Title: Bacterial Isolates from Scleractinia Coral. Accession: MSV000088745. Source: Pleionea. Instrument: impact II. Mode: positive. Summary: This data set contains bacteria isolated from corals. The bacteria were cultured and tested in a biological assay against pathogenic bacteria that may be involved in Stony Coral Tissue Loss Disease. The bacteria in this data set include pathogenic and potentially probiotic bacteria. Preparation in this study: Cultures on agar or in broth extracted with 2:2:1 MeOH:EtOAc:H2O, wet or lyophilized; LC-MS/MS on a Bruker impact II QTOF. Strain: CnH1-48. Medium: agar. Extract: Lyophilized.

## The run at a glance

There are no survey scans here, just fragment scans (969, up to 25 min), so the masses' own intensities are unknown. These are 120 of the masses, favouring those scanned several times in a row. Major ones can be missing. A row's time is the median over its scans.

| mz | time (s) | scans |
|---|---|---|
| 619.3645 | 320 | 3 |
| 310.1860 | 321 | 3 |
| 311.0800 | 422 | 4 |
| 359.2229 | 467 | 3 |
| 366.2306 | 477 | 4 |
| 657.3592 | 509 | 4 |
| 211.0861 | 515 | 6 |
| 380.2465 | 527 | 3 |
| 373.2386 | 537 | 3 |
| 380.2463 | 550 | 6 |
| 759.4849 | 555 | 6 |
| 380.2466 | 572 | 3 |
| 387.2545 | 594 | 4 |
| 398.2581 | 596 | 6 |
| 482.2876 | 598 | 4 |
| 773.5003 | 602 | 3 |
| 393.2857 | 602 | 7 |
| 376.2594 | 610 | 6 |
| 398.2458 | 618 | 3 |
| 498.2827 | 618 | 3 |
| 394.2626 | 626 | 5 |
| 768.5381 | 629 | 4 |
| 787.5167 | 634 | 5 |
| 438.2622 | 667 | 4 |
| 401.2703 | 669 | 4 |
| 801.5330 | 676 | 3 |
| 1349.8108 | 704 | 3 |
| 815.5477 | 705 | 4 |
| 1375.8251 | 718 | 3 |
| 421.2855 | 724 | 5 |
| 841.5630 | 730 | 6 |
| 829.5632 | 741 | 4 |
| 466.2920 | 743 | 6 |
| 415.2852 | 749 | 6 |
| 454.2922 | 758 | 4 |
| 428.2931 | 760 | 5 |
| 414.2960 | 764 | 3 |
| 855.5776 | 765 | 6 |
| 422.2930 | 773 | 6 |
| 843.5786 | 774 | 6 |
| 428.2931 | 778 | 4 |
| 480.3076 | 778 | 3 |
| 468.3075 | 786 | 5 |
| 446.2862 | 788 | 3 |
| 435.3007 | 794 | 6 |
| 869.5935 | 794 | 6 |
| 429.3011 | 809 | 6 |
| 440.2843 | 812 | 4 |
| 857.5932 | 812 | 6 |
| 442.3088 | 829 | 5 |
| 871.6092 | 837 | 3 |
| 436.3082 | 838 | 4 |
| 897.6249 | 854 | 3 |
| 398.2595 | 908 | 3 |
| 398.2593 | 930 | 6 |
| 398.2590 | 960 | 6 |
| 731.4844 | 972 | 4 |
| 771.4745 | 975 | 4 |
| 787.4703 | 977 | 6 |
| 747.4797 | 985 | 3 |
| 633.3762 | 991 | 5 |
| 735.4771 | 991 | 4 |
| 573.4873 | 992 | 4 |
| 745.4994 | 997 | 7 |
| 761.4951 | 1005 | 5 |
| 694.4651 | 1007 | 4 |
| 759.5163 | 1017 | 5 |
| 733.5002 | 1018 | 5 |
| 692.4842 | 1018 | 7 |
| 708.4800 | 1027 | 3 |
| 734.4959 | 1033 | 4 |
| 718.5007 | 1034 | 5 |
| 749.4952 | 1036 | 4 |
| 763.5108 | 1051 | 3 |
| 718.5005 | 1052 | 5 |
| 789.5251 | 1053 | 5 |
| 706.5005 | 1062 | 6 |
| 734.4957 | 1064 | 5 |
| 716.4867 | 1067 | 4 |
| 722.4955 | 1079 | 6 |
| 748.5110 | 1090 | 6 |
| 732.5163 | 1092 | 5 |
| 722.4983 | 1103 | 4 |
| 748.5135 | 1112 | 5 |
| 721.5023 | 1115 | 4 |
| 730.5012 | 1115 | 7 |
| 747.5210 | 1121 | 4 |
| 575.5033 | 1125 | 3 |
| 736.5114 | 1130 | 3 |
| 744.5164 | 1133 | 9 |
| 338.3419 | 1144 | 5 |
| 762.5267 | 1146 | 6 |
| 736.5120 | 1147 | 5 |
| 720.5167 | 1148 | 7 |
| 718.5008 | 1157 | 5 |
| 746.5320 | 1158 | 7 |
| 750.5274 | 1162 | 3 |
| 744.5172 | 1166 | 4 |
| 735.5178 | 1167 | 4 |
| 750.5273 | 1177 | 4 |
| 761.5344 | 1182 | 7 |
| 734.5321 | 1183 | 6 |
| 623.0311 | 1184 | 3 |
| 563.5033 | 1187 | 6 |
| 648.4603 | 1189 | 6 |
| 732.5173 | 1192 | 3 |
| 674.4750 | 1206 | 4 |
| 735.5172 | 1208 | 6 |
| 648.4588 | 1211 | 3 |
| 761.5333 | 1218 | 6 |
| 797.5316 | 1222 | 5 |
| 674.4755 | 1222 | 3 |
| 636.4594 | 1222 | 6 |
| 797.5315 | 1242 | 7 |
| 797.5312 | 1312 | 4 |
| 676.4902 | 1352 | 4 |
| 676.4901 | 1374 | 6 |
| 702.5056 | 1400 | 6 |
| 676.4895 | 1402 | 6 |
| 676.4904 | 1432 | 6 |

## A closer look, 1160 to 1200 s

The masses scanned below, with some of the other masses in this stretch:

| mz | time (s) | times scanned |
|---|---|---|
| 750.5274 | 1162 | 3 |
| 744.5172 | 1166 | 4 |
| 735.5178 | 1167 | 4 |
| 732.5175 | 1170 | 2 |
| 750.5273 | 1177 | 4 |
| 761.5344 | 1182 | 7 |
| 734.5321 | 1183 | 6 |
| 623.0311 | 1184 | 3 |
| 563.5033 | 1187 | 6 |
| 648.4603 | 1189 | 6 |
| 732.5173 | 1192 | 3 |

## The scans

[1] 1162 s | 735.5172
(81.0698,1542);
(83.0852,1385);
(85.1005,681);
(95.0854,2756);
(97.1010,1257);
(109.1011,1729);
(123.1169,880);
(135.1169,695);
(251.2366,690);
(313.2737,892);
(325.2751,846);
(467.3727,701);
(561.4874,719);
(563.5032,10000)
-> Best ion formula, uncertain: C39H76O10P+. Estimated probability 0.69. Likely class: Glycerophospholipids.
Annotated peaks: 563.5032 C36H67O4+ loss of C3H9O6P; 561.4874 C36H65O4+; 467.3727 C28H51O5+; 325.2751 C20H37O3+; 313.2737 C19H37O3+; 251.2366 C17H31O+; 135.1169 C10H15+; 123.1169 C9H15+; 109.1011 C8H13+; 97.1010 C7H13+; 95.0854 C7H11+; 85.1005 C6H13+; 83.0852 C6H11+; 81.0698 C6H9+

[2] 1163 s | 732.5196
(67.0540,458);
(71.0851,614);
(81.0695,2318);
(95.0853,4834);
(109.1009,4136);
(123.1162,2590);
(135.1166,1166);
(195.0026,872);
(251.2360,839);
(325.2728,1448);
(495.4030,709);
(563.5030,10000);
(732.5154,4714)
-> Low-mass fragments fit 135.1166 C10H15+, 123.1162 C9H15+, 109.1009 C8H13+, 95.0853 C7H11+, 81.0695 C6H9+, 71.0851 C5H11+. Formula candidates: C46H70NO6+, score 0.24. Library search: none.

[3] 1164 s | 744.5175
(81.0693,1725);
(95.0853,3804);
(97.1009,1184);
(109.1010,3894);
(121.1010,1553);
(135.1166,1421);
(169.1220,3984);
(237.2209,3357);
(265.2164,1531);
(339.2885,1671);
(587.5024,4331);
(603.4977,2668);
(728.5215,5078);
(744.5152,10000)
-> Best ion formula, uncertain: C40H75NO9P+. Estimated probability 0.65.
Annotated peaks: 744.5152 C40H75NO9P+ (precursor); 603.4977 C38H67O5+ loss of C2H8NO4P; 587.5024 C38H67O4+ loss of C2H8NO5P; 339.2885 C21H39O3+; 265.2164 C17H29O2+; 237.2209 C16H29O+; 169.1220 C10H17O2+; 135.1166 C10H15+; 121.1010 C9H13+; 109.1010 C8H13+; 97.1009 C7H13+; 95.0853 C7H11+; 81.0693 C6H9+

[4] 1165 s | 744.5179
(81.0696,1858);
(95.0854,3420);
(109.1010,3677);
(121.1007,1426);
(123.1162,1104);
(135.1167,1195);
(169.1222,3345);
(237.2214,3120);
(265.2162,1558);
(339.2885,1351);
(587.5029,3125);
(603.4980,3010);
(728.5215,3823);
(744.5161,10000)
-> Best ion formula, uncertain: C40H75NO9P+. Estimated probability 0.65.
Annotated peaks: 744.5161 C40H75NO9P+ (precursor); 603.4980 C38H67O5+ loss of C2H8NO4P; 587.5029 C38H67O4+ loss of C2H8NO5P; 339.2885 C21H39O3+; 265.2162 C17H29O2+; 237.2214 C16H29O+; 169.1222 C10H17O2+; 135.1167 C10H15+; 123.1162 C9H15+; 121.1007 C9H13+; 109.1010 C8H13+; 95.0854 C7H11+; 81.0696 C6H9+

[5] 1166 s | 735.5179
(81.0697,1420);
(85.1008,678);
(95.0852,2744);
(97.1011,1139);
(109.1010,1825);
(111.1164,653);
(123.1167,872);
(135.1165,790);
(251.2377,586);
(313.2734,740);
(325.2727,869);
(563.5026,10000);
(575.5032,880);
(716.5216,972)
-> Best ion formula, uncertain: C39H76O10P+. Estimated probability 0.69. Likely class: Glycerophospholipids.
Annotated peaks: 575.5032 C37H67O4+; 563.5026 C36H67O4+ loss of C3H9O6P; 325.2727 C20H37O3+; 313.2734 C19H37O3+; 251.2377 C17H31O+; 135.1165 C10H15+; 123.1167 C9H15+; 111.1164 C8H15+; 109.1010 C8H13+; 97.1011 C7H13+; 95.0852 C7H11+; 85.1008 C6H13+; 81.0697 C6H9+

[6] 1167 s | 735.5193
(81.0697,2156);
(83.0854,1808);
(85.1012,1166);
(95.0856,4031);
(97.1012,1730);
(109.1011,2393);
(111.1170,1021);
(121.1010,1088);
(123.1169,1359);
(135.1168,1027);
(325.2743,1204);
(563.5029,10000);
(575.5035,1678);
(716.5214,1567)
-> Best ion formula, uncertain: C39H76O10P+. Estimated probability 0.69. Likely class: Glycerophospholipids.
Annotated peaks: 575.5035 C37H67O4+; 563.5029 C36H67O4+ loss of C3H9O6P; 325.2743 C20H37O3+; 135.1168 C10H15+; 123.1169 C9H15+; 121.1010 C9H13+; 111.1170 C8H15+; 109.1011 C8H13+; 97.1012 C7H13+; 95.0856 C7H11+; 85.1012 C6H13+; 83.0854 C6H11+; 81.0697 C6H9+

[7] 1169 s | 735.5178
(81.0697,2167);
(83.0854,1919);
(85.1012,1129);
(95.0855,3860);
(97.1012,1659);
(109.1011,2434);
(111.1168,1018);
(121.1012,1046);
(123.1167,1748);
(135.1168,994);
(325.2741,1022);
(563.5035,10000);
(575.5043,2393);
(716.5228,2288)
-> Ion C39H76O10P+, likely [M+H]+ of C39H75O10P; structure open. Estimated probability 0.92. Likely class: Glycerophospholipids.
Annotated peaks: 575.5043 C37H67O4+; 563.5035 C36H67O4+ loss of C3H9O6P; 325.2741 C20H37O3+; 135.1168 C10H15+; 123.1167 C9H15+; 121.1012 C9H13+; 111.1168 C8H15+; 109.1011 C8H13+; 97.1012 C7H13+; 95.0855 C7H11+; 85.1012 C6H13+; 83.0854 C6H11+; 81.0697 C6H9+

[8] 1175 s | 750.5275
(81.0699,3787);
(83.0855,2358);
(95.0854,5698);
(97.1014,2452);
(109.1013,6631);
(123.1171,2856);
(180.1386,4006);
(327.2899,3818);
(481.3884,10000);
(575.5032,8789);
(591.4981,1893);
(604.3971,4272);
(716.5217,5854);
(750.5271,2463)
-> Best ion formula, uncertain: C39H77NO10P+. Estimated probability 0.50.
Annotated peaks: 750.5271 C39H77NO10P+ (precursor); 604.3971 C31H59NO8P+ loss of C8H18O2; 591.4981 C37H67O5+; 575.5032 C37H67O4+; 481.3884 C29H53O5+; 327.2899 C20H39O3+; 180.1386 C11H18NO+; 123.1171 C9H15+; 109.1013 C8H13+; 97.1014 C7H13+; 95.0854 C7H11+; 83.0855 C6H11+; 81.0699 C6H9+

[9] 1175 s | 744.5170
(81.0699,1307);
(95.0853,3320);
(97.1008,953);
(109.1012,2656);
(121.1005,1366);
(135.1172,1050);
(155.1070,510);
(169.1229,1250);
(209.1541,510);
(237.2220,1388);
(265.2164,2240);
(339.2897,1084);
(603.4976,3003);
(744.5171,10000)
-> Best ion formula, uncertain: C40H75NO9P+. Estimated probability 0.65.
Annotated peaks: 744.5171 C40H75NO9P+ (precursor); 603.4976 C38H67O5+ loss of C2H8NO4P; 339.2897 C21H39O3+; 265.2164 C17H29O2+; 237.2220 C16H29O+; 209.1541 C13H21O2+; 169.1229 C10H17O2+; 155.1070 C9H15O2+; 135.1172 C10H15+; 121.1005 C9H13+; 109.1012 C8H13+; 97.1008 C7H13+; 95.0853 C7H11+; 81.0699 C6H9+

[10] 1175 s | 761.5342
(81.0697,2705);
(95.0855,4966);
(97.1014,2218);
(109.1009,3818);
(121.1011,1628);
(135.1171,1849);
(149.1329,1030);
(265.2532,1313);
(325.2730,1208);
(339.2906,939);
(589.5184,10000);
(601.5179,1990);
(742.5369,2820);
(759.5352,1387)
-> Ion C41H78O10P+, likely [M+H]+ of C41H77O10P; structure open. Estimated probability 0.97. Likely class: Glycerophospholipids.
Annotated peaks: 601.5179 C39H69O4+; 589.5184 C38H69O4+ loss of C3H9O6P; 339.2906 C21H39O3+; 325.2730 C20H37O3+; 265.2532 C18H33O+; 149.1329 C11H17+; 135.1171 C10H15+; 121.1011 C9H13+; 109.1009 C8H13+; 97.1014 C7H13+; 95.0855 C7H11+; 81.0697 C6H9+

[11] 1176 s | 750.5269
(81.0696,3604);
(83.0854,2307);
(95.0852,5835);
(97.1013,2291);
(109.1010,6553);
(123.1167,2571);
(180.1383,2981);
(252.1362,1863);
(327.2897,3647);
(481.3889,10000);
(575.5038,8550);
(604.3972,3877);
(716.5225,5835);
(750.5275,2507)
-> Best ion formula, uncertain: C39H77NO10P+. Estimated probability 0.50.
Annotated peaks: 750.5275 C39H77NO10P+ (precursor); 604.3972 C31H59NO8P+ loss of C8H18O2; 575.5038 C37H67O4+; 481.3889 C29H53O5+; 327.2897 C20H39O3+; 252.1362 C10H23NO4P+; 180.1383 C11H18NO+; 123.1167 C9H15+; 109.1010 C8H13+; 97.1013 C7H13+; 95.0852 C7H11+; 83.0854 C6H11+; 81.0696 C6H9+

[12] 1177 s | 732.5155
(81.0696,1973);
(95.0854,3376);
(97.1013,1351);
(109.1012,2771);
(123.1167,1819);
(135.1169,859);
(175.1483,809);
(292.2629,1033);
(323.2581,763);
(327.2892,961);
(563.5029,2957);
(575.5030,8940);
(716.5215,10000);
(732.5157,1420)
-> Best ion formula, uncertain: C39H75NO9P+. Estimated probability 0.80. Likely class: Glycerophospholipids.
Annotated peaks: 732.5157 C39H75NO9P+ (precursor); 575.5030 C37H67O4+ loss of C2H8NO5P; 563.5029 C36H67O4+ loss of C3H8NO5P; 327.2892 C20H39O3+; 323.2581 C20H35O3+; 292.2629 C19H34NO+; 175.1483 C13H19+; 135.1169 C10H15+; 123.1167 C9H15+; 109.1012 C8H13+; 97.1013 C7H13+; 95.0854 C7H11+; 81.0696 C6H9+

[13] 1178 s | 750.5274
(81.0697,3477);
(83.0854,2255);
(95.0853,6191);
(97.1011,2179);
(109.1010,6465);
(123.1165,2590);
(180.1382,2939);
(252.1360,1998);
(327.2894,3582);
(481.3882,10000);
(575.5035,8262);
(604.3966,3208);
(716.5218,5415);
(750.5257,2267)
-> Best ion formula, uncertain: C39H77NO10P+. Estimated probability 0.50.
Annotated peaks: 750.5257 C39H77NO10P+ (precursor); 604.3966 C31H59NO8P+ loss of C8H18O2; 575.5035 C37H67O4+; 481.3882 C29H53O5+; 327.2894 C20H39O3+; 252.1360 C10H23NO4P+; 180.1382 C11H18NO+; 123.1165 C9H15+; 109.1010 C8H13+; 97.1011 C7H13+; 95.0853 C7H11+; 83.0854 C6H11+; 81.0697 C6H9+

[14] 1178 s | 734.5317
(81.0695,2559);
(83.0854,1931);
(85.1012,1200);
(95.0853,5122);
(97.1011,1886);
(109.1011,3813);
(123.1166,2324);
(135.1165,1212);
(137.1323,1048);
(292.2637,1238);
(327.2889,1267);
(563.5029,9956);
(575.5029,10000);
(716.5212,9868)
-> Best ion formula, uncertain: C39H77NO9P+. Estimated probability 0.53.
Annotated peaks: 716.5212 C39H75NO8P+ loss of H2O; 575.5029 C37H67O4+; 563.5029 C36H67O4+ loss of C3H10NO5P; 327.2889 C20H39O3+; 292.2637 C19H34NO+; 137.1323 C10H17+; 135.1165 C10H15+; 123.1166 C9H15+; 109.1011 C8H13+; 97.1011 C7H13+; 95.0853 C7H11+; 85.1012 C6H13+; 83.0854 C6H11+; 81.0695 C6H9+

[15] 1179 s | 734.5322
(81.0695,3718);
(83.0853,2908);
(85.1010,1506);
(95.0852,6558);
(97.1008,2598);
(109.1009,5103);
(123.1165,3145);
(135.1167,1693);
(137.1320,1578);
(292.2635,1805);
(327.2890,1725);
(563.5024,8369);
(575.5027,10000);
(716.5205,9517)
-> Best ion formula, uncertain: C39H77NO9P+. Estimated probability 0.53.
Annotated peaks: 716.5205 C39H75NO8P+ loss of H2O; 575.5027 C37H67O4+; 563.5024 C36H67O4+ loss of C3H10NO5P; 327.2890 C20H39O3+; 292.2635 C19H34NO+; 137.1320 C10H17+; 135.1167 C10H15+; 123.1165 C9H15+; 109.1009 C8H13+; 97.1008 C7H13+; 95.0852 C7H11+; 85.1010 C6H13+; 83.0853 C6H11+; 81.0695 C6H9+

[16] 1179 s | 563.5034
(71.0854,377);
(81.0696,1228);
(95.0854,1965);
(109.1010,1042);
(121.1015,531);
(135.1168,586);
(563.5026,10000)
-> Composition C36H67O4+; not identified further. Estimated probability 0.91.
Annotated peaks: 563.5026 C36H67O4+ (precursor); 135.1168 C10H15+; 121.1015 C9H13+; 109.1010 C8H13+; 95.0854 C7H11+; 81.0696 C6H9+; 71.0854 C5H11+

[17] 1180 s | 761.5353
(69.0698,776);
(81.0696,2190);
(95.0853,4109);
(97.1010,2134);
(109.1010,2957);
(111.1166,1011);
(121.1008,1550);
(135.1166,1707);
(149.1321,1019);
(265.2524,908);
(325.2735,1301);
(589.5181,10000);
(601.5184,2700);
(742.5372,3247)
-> Ion C41H78O10P+, likely [M+H]+ of C41H77O10P; structure open. Estimated probability 0.97. Likely class: Glycerophospholipids.
Annotated peaks: 601.5184 C39H69O4+; 589.5181 C38H69O4+ loss of C3H9O6P; 325.2735 C20H37O3+; 265.2524 C18H33O+; 149.1321 C11H17+; 135.1166 C10H15+; 121.1008 C9H13+; 111.1166 C8H15+; 109.1010 C8H13+; 97.1010 C7H13+; 95.0853 C7H11+; 81.0696 C6H9+; 69.0698 C5H9+

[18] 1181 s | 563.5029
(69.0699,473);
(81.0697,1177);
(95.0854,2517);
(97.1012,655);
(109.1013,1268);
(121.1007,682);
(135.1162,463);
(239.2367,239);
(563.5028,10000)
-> Best ion formula, uncertain: C36H67O4+. Estimated probability 0.63.
Annotated peaks: 563.5028 C36H67O4+ (precursor); 239.2367 C16H31O+; 135.1162 C10H15+; 121.1007 C9H13+; 109.1013 C8H13+; 97.1012 C7H13+; 95.0854 C7H11+; 81.0697 C6H9+; 69.0699 C5H9+

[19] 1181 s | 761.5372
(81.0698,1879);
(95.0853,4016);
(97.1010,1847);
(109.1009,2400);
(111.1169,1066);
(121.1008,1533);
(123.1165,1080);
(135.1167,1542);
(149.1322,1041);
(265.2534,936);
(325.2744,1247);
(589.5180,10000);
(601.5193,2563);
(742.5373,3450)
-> Ion C41H78O10P+, likely [M+H]+ of C41H77O10P; structure open. Estimated probability 0.98.
Annotated peaks: 601.5193 C39H69O4+; 589.5180 C38H69O4+ loss of C3H9O6P; 325.2744 C20H37O3+; 265.2534 C18H33O+; 149.1322 C11H17+; 135.1167 C10H15+; 123.1165 C9H15+; 121.1008 C9H13+; 111.1169 C8H15+; 109.1009 C8H13+; 97.1010 C7H13+; 95.0853 C7H11+; 81.0698 C6H9+

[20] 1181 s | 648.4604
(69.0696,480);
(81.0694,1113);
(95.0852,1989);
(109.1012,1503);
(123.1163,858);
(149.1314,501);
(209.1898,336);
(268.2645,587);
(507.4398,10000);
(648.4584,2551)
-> phosphatidylethanolamine; PE 29:1; C34H66NO8P; [M+H]+. Only the total of carbons and double bonds is known.
Annotated peaks: 648.4584 C34H67NO8P+ (precursor); 507.4398 C32H59O4+ loss of C2H8NO4P; 268.2645 C17H34NO+; 149.1314 C11H17+; 123.1163 C9H15+; 109.1012 C8H13+; 95.0852 C7H11+; 81.0694 C6H9+; 69.0696 C5H9+

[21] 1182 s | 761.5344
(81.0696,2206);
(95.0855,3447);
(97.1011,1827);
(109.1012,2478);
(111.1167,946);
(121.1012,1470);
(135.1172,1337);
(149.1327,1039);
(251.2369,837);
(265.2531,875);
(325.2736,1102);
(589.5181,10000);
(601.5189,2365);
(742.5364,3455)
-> Ion C41H78O10P+, likely [M+H]+ of C41H77O10P; structure open. Estimated probability 0.98. Likely class: Glycerophospholipids.
Annotated peaks: 601.5189 C39H69O4+; 589.5181 C38H69O4+ loss of C3H9O6P; 325.2736 C20H37O3+; 265.2531 C18H33O+; 251.2369 C17H31O+; 149.1327 C11H17+; 135.1172 C10H15+; 121.1012 C9H13+; 111.1167 C8H15+; 109.1012 C8H13+; 97.1011 C7H13+; 95.0855 C7H11+; 81.0696 C6H9+

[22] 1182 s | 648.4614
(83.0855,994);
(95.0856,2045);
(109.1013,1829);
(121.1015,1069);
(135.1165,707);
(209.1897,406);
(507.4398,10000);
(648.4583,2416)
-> [M+H]+ of PE 29:1, C34H66NO8P (rule-based lipid annotation).
Annotated peaks: 648.4583 C34H67NO8P+ (precursor); 507.4398 C32H59O4+ loss of C2H8NO4P; 209.1897 C14H25O+; 135.1165 C10H15+; 121.1015 C9H13+; 109.1013 C8H13+; 95.0856 C7H11+; 83.0855 C6H11+

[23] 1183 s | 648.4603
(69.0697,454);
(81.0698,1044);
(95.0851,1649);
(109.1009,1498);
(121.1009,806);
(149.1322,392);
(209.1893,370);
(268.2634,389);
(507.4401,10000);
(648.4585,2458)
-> Lipid: PE 29:1 (C34H66NO8P, [M+H]+).
Annotated peaks: 648.4585 C34H67NO8P+ (precursor); 507.4401 C32H59O4+ loss of C2H8NO4P; 121.1009 C9H13+; 109.1009 C8H13+; 95.0851 C7H11+; 81.0698 C6H9+; 69.0697 C5H9+

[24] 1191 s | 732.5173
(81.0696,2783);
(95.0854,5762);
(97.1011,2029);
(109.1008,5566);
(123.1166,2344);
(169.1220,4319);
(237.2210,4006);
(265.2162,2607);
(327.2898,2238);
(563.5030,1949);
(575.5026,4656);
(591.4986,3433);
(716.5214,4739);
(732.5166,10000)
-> Probably PE 34:2;O, C39H74NO9P, as [M+H]+. Estimated probability 0.84.
Annotated peaks: 732.5166 C39H75NO9P+ (precursor); 591.4986 C37H67O5+ loss of C2H8NO4P; 575.5026 C37H67O4+ loss of C2H8NO5P; 563.5030 C36H67O4+ loss of C3H8NO5P; 327.2898 C20H39O3+; 265.2162 C17H29O2+; 237.2210 C16H29O+; 169.1220 C10H17O2+; 123.1166 C9H15+; 109.1008 C8H13+; 97.1011 C7H13+; 95.0854 C7H11+; 81.0696 C6H9+

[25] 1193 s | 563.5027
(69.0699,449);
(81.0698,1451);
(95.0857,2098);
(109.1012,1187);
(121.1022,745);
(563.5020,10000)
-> Composition C36H67O4+; not identified further. Estimated probability 0.91.
Annotated peaks: 563.5020 C36H67O4+ (precursor); 109.1012 C8H13+; 95.0857 C7H11+; 81.0698 C6H9+; 69.0699 C5H9+

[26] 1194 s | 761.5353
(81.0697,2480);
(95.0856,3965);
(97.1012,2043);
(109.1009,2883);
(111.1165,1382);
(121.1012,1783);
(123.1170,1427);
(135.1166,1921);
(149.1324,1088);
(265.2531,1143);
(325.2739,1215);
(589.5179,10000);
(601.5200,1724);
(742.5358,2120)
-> Ion C41H78O10P+, likely [M+H]+ of C41H77O10P; structure open. Estimated probability 0.97. Likely class: Glycerophospholipids.
Annotated peaks: 601.5200 C39H69O4+; 589.5179 C38H69O4+ loss of C3H9O6P; 325.2739 C20H37O3+; 265.2531 C18H33O+; 149.1324 C11H17+; 135.1166 C10H15+; 123.1170 C9H15+; 121.1012 C9H13+; 111.1165 C8H15+; 109.1009 C8H13+; 97.1012 C7H13+; 95.0856 C7H11+; 81.0697 C6H9+

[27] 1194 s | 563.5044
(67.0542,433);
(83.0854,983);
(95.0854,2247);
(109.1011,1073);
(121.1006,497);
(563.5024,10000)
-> Composition C36H67O4+; not identified further. Estimated probability 0.91.
Annotated peaks: 563.5024 C36H67O4+ (precursor); 121.1006 C9H13+; 109.1011 C8H13+; 95.0854 C7H11+; 83.0854 C6H11+; 67.0542 C5H7+

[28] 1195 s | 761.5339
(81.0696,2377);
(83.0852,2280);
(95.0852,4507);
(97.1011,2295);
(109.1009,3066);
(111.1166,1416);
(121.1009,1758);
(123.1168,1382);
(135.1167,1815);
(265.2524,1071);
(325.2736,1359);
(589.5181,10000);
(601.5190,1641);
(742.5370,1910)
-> Ion C41H78O10P+, likely [M+H]+ of C41H77O10P; structure open. Estimated probability 0.97. Likely class: Glycerophospholipids.
Annotated peaks: 601.5190 C39H69O4+; 589.5181 C38H69O4+ loss of C3H9O6P; 325.2736 C20H37O3+; 265.2524 C18H33O+; 135.1167 C10H15+; 123.1168 C9H15+; 121.1009 C9H13+; 111.1166 C8H15+; 109.1009 C8H13+; 97.1011 C7H13+; 95.0852 C7H11+; 83.0852 C6H11+; 81.0696 C6H9+

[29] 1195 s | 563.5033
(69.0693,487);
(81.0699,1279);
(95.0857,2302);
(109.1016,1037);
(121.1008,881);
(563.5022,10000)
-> Composition C36H67O4+; not identified further. Estimated probability 0.91.
Annotated peaks: 563.5022 C36H67O4+ (precursor); 121.1008 C9H13+; 109.1016 C8H13+; 95.0857 C7H11+; 81.0699 C6H9+; 69.0693 C5H9+

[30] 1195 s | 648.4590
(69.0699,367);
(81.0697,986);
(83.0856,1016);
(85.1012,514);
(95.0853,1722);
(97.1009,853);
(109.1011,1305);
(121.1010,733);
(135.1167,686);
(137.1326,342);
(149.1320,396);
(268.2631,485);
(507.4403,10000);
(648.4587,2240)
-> Level 3: PE 29:1 | C34H66NO8P | [M+H]+. Only the total of carbons and double bonds is known.
Annotated peaks: 648.4587 C34H67NO8P+ (precursor); 507.4403 C32H59O4+ loss of C2H8NO4P; 268.2631 C17H34NO+; 135.1167 C10H15+; 121.1010 C9H13+; 109.1011 C8H13+; 97.1009 C7H13+; 95.0853 C7H11+; 85.1012 C6H13+; 83.0856 C6H11+; 81.0697 C6H9+

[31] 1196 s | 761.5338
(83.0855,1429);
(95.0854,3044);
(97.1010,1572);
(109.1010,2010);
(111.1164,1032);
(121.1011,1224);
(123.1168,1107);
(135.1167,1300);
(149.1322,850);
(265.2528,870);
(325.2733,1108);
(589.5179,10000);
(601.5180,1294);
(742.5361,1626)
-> Ion C41H78O10P+, likely [M+H]+ of C41H77O10P; structure open. Estimated probability 0.97. Likely class: Glycerophospholipids.
Annotated peaks: 601.5180 C39H69O4+; 589.5179 C38H69O4+ loss of C3H9O6P; 325.2733 C20H37O3+; 265.2528 C18H33O+; 149.1322 C11H17+; 135.1167 C10H15+; 123.1168 C9H15+; 121.1011 C9H13+; 111.1164 C8H15+; 109.1010 C8H13+; 97.1010 C7H13+; 95.0854 C7H11+; 83.0855 C6H11+

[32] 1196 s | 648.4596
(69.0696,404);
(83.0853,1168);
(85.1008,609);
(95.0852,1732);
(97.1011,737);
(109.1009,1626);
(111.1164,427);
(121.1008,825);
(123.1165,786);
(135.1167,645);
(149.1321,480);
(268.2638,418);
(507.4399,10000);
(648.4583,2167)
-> Lipid: PE 29:1 (C34H66NO8P, [M+H]+).
Annotated peaks: 648.4583 C34H67NO8P+ (precursor); 507.4399 C32H59O4+ loss of C2H8NO4P; 268.2638 C17H34NO+; 149.1321 C11H17+; 135.1167 C10H15+; 123.1165 C9H15+; 121.1008 C9H13+; 111.1164 C8H15+; 109.1009 C8H13+; 97.1011 C7H13+; 95.0852 C7H11+; 85.1008 C6H13+; 83.0853 C6H11+; 69.0696 C5H9+

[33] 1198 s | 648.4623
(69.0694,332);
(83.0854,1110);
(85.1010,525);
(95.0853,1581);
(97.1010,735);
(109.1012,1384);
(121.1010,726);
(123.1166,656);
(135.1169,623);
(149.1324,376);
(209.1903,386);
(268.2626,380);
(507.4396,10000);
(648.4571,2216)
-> Fragments are those of a phosphatidylethanolamine. Mass fits PE 29:1, C34H66NO8P, as [M+H]+.
Annotated peaks: 648.4571 C34H67NO8P+ (precursor); 507.4396 C32H59O4+ loss of C2H8NO4P; 135.1169 C10H15+; 123.1166 C9H15+; 121.1010 C9H13+; 109.1012 C8H13+; 97.1010 C7H13+; 95.0853 C7H11+; 85.1010 C6H13+; 83.0854 C6H11+

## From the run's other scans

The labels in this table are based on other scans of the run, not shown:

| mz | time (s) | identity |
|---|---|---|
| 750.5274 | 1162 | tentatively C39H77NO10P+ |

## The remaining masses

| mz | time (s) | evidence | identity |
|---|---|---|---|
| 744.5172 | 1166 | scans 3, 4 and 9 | tentatively C40H75NO9P+ |
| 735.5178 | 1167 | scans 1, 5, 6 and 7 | probably C39H75O10P [M+H]+ |
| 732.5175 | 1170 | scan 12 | tentatively C39H75NO9P+ |
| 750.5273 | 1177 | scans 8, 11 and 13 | tentatively C39H77NO10P+ |
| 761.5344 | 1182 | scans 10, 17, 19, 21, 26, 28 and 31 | probably C41H77O10P [M+H]+ |
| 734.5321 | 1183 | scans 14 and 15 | tentatively C39H77NO9P+ |
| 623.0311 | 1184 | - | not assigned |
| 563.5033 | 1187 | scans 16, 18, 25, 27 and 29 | C36H67O4+ |
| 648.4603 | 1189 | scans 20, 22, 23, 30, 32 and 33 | PE 29:1, C34H66NO8P [M+H]+ |
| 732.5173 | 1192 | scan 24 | likely PE 34:2;O, C39H74NO9P [M+H]+ |